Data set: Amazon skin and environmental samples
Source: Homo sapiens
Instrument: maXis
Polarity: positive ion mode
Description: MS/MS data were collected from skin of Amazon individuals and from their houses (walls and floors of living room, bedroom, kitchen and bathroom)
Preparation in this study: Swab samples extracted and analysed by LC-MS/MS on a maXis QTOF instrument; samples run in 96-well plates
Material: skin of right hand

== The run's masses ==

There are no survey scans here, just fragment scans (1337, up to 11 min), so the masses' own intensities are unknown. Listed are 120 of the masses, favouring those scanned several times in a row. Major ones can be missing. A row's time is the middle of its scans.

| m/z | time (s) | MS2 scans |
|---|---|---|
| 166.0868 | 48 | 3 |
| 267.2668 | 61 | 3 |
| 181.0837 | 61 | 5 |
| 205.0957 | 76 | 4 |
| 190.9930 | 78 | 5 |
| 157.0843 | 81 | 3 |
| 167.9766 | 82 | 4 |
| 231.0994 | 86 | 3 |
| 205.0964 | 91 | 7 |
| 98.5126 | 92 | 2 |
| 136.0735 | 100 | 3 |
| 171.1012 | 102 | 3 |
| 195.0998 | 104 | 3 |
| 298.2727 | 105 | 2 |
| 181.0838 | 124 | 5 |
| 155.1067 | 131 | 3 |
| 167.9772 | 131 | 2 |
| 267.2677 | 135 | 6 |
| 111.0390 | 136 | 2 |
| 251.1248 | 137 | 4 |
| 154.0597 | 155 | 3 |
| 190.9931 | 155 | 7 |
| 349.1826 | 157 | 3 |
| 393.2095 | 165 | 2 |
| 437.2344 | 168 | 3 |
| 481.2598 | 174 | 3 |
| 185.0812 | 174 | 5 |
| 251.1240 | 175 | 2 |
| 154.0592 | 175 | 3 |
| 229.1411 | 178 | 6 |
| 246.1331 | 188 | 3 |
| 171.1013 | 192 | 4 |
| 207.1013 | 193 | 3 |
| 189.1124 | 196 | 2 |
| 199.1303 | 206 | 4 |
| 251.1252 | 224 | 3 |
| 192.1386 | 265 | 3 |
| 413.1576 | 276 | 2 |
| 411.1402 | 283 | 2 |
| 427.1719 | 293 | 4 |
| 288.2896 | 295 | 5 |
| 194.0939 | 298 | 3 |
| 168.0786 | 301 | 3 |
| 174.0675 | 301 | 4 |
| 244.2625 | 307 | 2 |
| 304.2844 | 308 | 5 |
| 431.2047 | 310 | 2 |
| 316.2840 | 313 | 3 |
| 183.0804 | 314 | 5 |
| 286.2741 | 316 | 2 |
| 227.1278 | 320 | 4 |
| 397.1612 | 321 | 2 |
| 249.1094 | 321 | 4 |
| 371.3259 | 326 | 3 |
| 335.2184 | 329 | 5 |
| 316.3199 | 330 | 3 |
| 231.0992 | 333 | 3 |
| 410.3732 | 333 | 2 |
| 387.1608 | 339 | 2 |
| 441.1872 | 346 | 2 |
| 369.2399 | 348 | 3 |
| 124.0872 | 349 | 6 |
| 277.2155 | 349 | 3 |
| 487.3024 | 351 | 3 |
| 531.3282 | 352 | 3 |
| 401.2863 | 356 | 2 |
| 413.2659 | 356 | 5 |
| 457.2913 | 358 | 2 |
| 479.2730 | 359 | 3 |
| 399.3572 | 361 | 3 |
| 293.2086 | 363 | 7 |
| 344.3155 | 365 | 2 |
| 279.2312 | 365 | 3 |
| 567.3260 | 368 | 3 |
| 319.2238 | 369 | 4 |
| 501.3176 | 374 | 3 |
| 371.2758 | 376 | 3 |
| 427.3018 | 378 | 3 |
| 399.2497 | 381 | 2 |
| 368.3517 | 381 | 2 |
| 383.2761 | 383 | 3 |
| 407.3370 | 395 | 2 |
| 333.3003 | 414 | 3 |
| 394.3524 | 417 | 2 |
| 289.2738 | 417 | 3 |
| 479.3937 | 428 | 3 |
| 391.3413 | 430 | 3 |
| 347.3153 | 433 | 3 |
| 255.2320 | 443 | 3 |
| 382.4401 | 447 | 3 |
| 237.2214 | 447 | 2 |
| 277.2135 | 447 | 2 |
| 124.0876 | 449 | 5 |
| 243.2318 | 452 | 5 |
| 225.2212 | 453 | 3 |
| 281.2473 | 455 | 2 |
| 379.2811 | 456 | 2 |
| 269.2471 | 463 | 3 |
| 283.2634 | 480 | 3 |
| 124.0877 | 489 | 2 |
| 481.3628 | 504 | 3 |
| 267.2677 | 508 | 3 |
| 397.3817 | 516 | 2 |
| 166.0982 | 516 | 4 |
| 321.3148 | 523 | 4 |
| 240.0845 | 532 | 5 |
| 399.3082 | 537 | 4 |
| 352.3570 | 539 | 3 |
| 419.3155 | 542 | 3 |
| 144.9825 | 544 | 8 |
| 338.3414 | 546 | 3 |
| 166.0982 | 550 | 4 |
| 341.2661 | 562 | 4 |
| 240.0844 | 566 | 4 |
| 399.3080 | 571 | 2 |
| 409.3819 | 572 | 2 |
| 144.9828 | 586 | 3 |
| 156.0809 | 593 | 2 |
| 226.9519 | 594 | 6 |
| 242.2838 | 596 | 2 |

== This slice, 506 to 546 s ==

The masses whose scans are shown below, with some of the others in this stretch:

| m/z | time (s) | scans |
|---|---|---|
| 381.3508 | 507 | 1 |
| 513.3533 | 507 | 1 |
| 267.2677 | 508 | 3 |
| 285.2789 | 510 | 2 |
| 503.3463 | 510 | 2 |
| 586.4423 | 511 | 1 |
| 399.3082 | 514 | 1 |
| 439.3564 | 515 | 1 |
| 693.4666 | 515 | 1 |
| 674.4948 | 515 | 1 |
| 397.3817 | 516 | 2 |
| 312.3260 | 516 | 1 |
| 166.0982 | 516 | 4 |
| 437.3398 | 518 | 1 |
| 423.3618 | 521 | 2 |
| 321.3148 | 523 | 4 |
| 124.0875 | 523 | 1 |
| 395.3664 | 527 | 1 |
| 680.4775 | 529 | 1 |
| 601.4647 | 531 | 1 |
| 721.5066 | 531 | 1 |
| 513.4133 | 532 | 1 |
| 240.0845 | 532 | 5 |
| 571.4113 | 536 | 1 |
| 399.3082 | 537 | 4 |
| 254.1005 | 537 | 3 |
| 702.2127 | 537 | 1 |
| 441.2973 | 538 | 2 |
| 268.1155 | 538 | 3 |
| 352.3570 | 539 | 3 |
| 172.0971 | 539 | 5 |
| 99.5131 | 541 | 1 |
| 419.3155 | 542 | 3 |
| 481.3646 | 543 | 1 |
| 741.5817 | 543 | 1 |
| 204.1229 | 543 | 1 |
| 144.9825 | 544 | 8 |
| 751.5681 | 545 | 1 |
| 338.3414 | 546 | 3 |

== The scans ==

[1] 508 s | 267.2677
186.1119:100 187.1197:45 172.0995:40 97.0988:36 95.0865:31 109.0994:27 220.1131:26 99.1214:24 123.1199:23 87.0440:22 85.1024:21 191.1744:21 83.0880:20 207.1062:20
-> Best ion formula, uncertain: C18H35O+. Much of the strong signal is not assigned to this ion.

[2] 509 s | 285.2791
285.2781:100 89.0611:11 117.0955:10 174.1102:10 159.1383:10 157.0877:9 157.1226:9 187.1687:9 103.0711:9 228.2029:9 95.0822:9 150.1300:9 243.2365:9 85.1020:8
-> Best ion formula, uncertain: C18H37O2+.

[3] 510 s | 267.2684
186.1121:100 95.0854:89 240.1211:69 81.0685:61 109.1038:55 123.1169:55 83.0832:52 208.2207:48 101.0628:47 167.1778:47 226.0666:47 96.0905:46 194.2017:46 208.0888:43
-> Best ion formula, uncertain: C18H35O+. Much of the strong signal is not assigned to this ion.

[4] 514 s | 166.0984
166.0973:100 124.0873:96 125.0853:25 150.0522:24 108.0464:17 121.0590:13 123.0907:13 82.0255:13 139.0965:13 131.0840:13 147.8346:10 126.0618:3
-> Best ion formula, uncertain: C8H12N3O+. This scan alone may not settle the call.

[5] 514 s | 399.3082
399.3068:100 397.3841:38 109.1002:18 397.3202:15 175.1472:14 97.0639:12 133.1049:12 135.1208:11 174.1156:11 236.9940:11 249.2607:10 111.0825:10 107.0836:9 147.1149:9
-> Not annotated.

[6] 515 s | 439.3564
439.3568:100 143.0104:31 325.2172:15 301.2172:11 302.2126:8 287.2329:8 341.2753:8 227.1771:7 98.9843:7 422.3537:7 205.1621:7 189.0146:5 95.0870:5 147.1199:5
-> Best ion formula, uncertain: C30H47O2+. This scan alone may not settle the call.

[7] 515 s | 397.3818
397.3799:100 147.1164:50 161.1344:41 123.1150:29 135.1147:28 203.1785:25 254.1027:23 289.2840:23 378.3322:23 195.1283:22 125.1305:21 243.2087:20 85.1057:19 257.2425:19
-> Best ion formula, uncertain: C29H49+. Much of the strong signal is not assigned to this ion.

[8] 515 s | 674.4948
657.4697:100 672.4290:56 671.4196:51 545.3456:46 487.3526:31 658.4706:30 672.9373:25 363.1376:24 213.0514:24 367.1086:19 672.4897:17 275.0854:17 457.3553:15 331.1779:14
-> Neutral losses: NH3 to 657.4697.

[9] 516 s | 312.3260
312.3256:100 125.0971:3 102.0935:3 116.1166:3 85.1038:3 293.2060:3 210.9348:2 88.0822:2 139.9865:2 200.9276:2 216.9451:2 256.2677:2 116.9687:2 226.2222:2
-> Best ion formula, uncertain: C20H42NO+.

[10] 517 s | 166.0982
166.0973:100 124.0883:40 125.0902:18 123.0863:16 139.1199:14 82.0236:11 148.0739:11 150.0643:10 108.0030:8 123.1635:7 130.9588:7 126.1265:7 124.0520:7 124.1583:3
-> Best ion formula, uncertain: C8H12N3O+. This scan alone may not settle the call.

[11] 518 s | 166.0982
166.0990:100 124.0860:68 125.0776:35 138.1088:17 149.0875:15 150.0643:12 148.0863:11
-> Neutral losses: H2O to 148.0863. Low-mass fragments fit 148.0863 C8H10N3+.

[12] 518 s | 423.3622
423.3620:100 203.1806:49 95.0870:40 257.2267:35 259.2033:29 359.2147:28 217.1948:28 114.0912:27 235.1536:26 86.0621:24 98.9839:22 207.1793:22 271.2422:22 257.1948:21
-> Best ion formula, uncertain: C30H47O+. Much of the strong signal is not assigned to this ion.

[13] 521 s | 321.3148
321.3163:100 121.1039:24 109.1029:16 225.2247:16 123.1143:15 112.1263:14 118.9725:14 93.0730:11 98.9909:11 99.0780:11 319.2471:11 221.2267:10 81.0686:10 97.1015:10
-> Best ion formula, uncertain: C22H41O+. This scan alone may not settle the call. Much of the strong signal is not assigned to this ion.

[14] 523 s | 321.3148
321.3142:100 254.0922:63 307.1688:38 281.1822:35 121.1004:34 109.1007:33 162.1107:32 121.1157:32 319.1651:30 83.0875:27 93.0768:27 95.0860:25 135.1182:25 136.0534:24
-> Ion formula C22H41O+; adduct and structure open. This scan alone may not settle the call. Much of the strong signal is not assigned to this ion.

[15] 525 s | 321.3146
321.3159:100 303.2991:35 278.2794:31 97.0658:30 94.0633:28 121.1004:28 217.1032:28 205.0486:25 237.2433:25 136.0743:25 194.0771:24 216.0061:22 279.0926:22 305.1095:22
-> Best ion formula, uncertain: C22H41O+. This scan alone may not settle the call.

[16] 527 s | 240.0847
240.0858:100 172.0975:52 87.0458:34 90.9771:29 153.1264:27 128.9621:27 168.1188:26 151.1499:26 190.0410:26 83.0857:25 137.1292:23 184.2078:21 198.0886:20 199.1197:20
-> Best ion formula, uncertain: C9H15NNaO5+. This ion alone may not settle the call. Much of the strong signal is not assigned to this ion.

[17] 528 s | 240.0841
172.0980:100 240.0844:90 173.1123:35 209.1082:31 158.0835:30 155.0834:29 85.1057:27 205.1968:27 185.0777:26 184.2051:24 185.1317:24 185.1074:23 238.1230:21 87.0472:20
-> Best ion formula, uncertain: C9H15NNaO5+. This ion alone may not settle the call.

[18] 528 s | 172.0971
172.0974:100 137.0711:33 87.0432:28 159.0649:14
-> Best ion formula, uncertain: C8H14NO3+.

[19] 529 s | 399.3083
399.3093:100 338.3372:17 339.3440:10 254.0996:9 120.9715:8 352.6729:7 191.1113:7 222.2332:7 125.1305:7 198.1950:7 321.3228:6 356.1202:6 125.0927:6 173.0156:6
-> Unknown.

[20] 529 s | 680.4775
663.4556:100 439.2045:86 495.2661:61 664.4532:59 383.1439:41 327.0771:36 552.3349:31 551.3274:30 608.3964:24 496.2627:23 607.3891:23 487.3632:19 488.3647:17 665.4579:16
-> Best ion formula, uncertain: C42H67NO4P+. Class: Organic phosphoric acids and derivatives.
Peak assignments: 327.0771 C18H16O4P+; 439.2045 C26H32O4P+; 495.2661 C30H40O4P+ (loss of C12H27N); 496.2627 C29H39NO4P+ (loss of C13H28); 551.3274 C34H48O4P+ (loss of C8H19N); 552.3349 C34H49O4P+•; 607.3891 C38H56O4P+ (loss of C4H11N); 608.3964 C38H57O4P+•; 663.4556 C42H64O4P+ (loss of NH3); 664.4532 C41H63NO4P+ (loss of CH4)

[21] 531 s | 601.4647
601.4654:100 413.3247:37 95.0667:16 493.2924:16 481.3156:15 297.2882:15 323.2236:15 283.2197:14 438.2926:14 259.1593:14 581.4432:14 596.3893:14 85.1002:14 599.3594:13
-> Ion formula C32H66NaO8+; adduct and structure open. This ion alone may not settle the call.

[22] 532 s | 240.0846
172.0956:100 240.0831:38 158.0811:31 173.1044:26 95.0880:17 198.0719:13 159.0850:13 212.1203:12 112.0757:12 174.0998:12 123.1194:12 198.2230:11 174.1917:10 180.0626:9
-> Best ion formula, uncertain: C9H15NNaO5+. This ion alone may not settle the call.

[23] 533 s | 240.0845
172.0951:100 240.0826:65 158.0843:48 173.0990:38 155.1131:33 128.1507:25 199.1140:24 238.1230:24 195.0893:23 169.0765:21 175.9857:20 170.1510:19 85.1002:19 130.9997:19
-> Low-mass fragments fit 85.1002 C6H13+.

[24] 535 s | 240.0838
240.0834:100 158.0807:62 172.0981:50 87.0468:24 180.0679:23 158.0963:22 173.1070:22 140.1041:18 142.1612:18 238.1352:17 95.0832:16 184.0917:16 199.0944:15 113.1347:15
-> Unknown.

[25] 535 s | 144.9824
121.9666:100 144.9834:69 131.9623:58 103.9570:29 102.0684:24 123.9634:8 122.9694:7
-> Probably not a sample metabolite as such: iron adduct ion, FeC3H7NO2+. This scan alone may not settle the call.

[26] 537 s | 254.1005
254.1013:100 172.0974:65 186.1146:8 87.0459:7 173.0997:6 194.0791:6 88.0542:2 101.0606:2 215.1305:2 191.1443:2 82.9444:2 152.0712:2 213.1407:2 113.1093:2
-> C10H17NNaO5+; most likely C10H17NO5 as [M+Na]+. No structure assigned. Class: Carboxylic acids and derivatives. This scan alone may not settle the call.
Peak assignments: 172.0974 C8H14NO3+ (loss of C2H3NaO2); 194.0791 C8H13NNaO3+ (loss of C2H4O2); 254.1013 precursor
Candidates for C10H17NO5 [M+Na]+, with the chance of each: 2-[acetyl(2-acetyloxyethyl)amino]ethyl acetate, CC(=O)OCCN(CCOC(C)=O)C(C)=O: 0.28; CC(=O)OC1CN2CCC(O)C2C(O)C1O: 0.05; (2-acetamido-3-acetyloxy-2-methylpropyl) acetate, CC(=O)NC(C)(COC(C)=O)COC(C)=O: 0.04; CC(=O)OC1CCN2CC(O)C(O)C(O)C12: 0.03; none of these: 0.60

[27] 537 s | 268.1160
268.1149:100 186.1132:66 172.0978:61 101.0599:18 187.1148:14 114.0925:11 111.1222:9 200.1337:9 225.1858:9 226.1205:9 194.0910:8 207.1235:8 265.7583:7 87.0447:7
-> Best ion formula, uncertain: C11H19NNaO5+. This scan alone may not settle the call.
Peak assignments: 87.0447 C4H7O2+ (loss of C7H12NNaO3); 101.0599 C5H9O2+ (loss of C6H10NNaO3); 172.0978 C8H14NO3+ (loss of C3H5NaO2); 186.1132 C9H16NO3+ (loss of C2H3NaO2); 268.1149 precursor
Candidates for C11H19NO5 [M+Na]+, with the chance of each: CC(=O)OCCCN(CCOC(C)=O)C(C)=O (in silico): 0.08; 2-(2-propanoyloxypropanoylamino)ethyl propanoate, CCC(=O)OCCNC(=O)C(C)OC(=O)CC: 0.04; CC(=O)OCCN1CCC(O)C1COC(C)=O: 0.03; none of these: 0.85

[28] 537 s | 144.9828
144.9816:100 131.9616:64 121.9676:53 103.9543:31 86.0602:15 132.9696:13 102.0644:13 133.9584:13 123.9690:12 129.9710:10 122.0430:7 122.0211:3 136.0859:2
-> Probably not a sample metabolite as such: iron adduct ion, FeC3H7NO2+.

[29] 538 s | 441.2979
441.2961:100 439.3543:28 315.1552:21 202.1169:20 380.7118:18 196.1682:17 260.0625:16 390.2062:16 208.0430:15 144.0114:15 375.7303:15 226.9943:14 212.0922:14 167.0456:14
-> Best ion formula, uncertain: C26H42NaO4+. This scan alone may not settle the call. Much of the strong signal is not assigned to this ion.

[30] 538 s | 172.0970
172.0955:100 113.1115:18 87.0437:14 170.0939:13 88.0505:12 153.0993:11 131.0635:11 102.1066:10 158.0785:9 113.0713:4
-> Best ion formula, uncertain: C8H14NO3+.

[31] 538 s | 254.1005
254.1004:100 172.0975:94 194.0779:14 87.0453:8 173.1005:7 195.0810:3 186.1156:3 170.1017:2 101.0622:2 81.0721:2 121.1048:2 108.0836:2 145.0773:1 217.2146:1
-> C10H17NNaO5+; most likely C10H17NO5 as [M+Na]+. No structure assigned. This scan alone may not settle the call.
Peak assignments: 172.0975 C8H14NO3+ (loss of C2H3NaO2); 194.0779 C8H13NNaO3+ (loss of C2H4O2); 254.1004 precursor
Candidates for C10H17NO5 [M+Na]+, with the chance of each: 2-[acetyl(2-acetyloxyethyl)amino]ethyl acetate, CC(=O)OCCN(CCOC(C)=O)C(C)=O: 0.28; CC(=O)OC1CN2CCC(O)C2C(O)C1O: 0.05; (2-acetamido-3-acetyloxy-2-methylpropyl) acetate, CC(=O)NC(C)(COC(C)=O)COC(C)=O: 0.04; CC(=O)OC1CCN2CC(O)C(O)C(O)C12: 0.03; none of these: 0.60

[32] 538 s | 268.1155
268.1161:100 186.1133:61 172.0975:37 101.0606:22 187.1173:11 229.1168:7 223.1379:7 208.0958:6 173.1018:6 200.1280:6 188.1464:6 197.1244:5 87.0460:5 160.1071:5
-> Best ion formula, uncertain: C11H19NNaO5+. This scan alone may not settle the call.
Peak assignments: 101.0606 C5H9O2+ (loss of C6H10NNaO3); 172.0975 C8H14NO3+ (loss of C3H5NaO2); 186.1133 C9H16NO3+ (loss of C2H3NaO2); 200.1280 C10H18NO3+ (loss of CHNaO2); 268.1161 precursor
Candidates for C11H19NO5 [M+Na]+, with the chance of each: CC(=O)OCCCN(CCOC(C)=O)C(C)=O (in silico): 0.08; 2-(2-propanoyloxypropanoylamino)ethyl propanoate, CCC(=O)OCCNC(=O)C(C)OC(=O)CC: 0.04; CC(=O)OCCN1CCC(O)C1COC(C)=O: 0.03; none of these: 0.85

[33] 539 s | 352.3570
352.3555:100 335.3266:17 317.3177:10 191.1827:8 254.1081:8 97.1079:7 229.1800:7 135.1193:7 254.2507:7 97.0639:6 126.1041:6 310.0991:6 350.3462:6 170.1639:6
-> Best ion formula, uncertain: C23H46NO+. This scan alone may not settle the call.

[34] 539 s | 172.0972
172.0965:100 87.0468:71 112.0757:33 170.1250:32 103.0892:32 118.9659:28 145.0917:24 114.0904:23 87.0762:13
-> Best ion formula, uncertain: C8H14NO3+.

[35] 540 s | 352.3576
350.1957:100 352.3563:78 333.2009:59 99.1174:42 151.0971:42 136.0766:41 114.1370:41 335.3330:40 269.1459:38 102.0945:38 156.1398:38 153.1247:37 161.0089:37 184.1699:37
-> Ion formula C23H46NO+; adduct and structure open. This scan alone may not settle the call. Much of the strong signal is not assigned to this ion.

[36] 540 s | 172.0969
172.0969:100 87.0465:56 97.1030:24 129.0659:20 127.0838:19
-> Best ion formula, uncertain: C8H14NO3+.

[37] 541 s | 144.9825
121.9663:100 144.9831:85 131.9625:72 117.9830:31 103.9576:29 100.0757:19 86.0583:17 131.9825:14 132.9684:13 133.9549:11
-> Likely inorganic or metal-containing ion.

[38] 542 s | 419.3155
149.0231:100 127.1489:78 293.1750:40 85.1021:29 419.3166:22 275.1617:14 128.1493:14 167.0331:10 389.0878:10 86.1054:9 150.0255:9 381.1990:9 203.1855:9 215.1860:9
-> Ion formula C26H43O4+; adduct and structure open. Class: Benzene and substituted derivatives. This scan alone may not settle the call.
Peak assignments: 85.1021 C6H13+; 127.1489 C9H19+; 149.0231 C8H5O3+; 167.0331 C8H7O4+; 293.1750 C17H25O4+ (loss of C9H18); 419.3166 precursor
Candidates for C26H42O4 [M+H]+, with the chance of each: Diisononyl phthalate, CC(C)CCCCCCOC(=O)c1ccccc1C(=O)OCCCCCCC(C)C: 0.07; Octyl decyl phthalate, CCCCCCCCCCOC(=O)c1ccccc1C(=O)OCCCCCCCC: 0.04; none of these: 0.89

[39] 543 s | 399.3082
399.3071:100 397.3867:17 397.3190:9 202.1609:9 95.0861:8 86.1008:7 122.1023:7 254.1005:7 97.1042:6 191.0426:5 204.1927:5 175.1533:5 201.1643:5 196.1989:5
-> Low-mass fragments fit 95.0861 C7H11+.

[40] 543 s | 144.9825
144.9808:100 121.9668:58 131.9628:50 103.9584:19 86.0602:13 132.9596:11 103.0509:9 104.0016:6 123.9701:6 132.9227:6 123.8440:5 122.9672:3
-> Likely inorganic or metal-containing ion.

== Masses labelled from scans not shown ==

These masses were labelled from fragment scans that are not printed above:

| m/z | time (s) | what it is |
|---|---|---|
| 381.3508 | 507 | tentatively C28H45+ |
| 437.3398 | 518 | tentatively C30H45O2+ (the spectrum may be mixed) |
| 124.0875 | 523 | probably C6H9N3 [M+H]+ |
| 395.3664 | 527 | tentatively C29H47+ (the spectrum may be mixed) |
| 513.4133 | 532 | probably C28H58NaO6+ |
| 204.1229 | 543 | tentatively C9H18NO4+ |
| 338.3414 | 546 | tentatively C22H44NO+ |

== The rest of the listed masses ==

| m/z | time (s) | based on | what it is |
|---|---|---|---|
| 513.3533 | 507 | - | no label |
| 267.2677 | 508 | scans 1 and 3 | tentatively C18H35O+ (the spectrum may be mixed) |
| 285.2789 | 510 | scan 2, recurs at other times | tentatively C18H37O2+ (perhaps background, or a peak's tail) |
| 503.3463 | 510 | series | probably an ethoxylated polymer, one of a series 44.026 Da apart in neutral mass |
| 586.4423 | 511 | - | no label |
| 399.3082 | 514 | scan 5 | no label |
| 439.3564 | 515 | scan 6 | tentatively C30H47O2+ |
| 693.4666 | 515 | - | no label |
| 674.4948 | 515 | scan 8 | no label |
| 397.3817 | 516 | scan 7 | tentatively C29H49+ (the spectrum may be mixed) |
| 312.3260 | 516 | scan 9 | tentatively C20H42NO+ |
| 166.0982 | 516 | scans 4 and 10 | tentatively C8H12N3O+ |
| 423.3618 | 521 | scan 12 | tentatively C30H47O+ (the spectrum may be mixed) |
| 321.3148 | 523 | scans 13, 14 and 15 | tentatively C22H41O+ (the spectrum may be mixed) |
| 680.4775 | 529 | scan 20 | tentatively C42H67NO4P+ |
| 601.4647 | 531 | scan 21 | probably C32H66NaO8+ |
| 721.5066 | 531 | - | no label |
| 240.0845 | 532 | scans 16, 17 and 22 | tentatively C9H15NNaO5+ (the spectrum may be mixed) |
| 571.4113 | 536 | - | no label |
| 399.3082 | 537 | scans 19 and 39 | no label |
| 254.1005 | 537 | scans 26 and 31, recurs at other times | probably C10H17NO5 [M+Na]+ (perhaps background, or a peak's tail) |
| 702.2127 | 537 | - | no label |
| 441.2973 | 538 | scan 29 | tentatively C26H42NaO4+ (the spectrum may be mixed) |
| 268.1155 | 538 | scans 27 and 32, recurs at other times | tentatively C11H19NNaO5+ (perhaps background, or a peak's tail) |
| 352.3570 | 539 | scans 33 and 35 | tentatively C23H46NO+ |
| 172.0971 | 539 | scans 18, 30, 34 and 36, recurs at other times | tentatively C8H14NO3+ (perhaps background, or a peak's tail) |
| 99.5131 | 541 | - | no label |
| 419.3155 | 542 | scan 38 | probably C26H43O4+ |
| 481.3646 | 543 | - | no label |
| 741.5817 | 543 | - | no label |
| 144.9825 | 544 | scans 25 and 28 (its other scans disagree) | probably an iron adduct ion |
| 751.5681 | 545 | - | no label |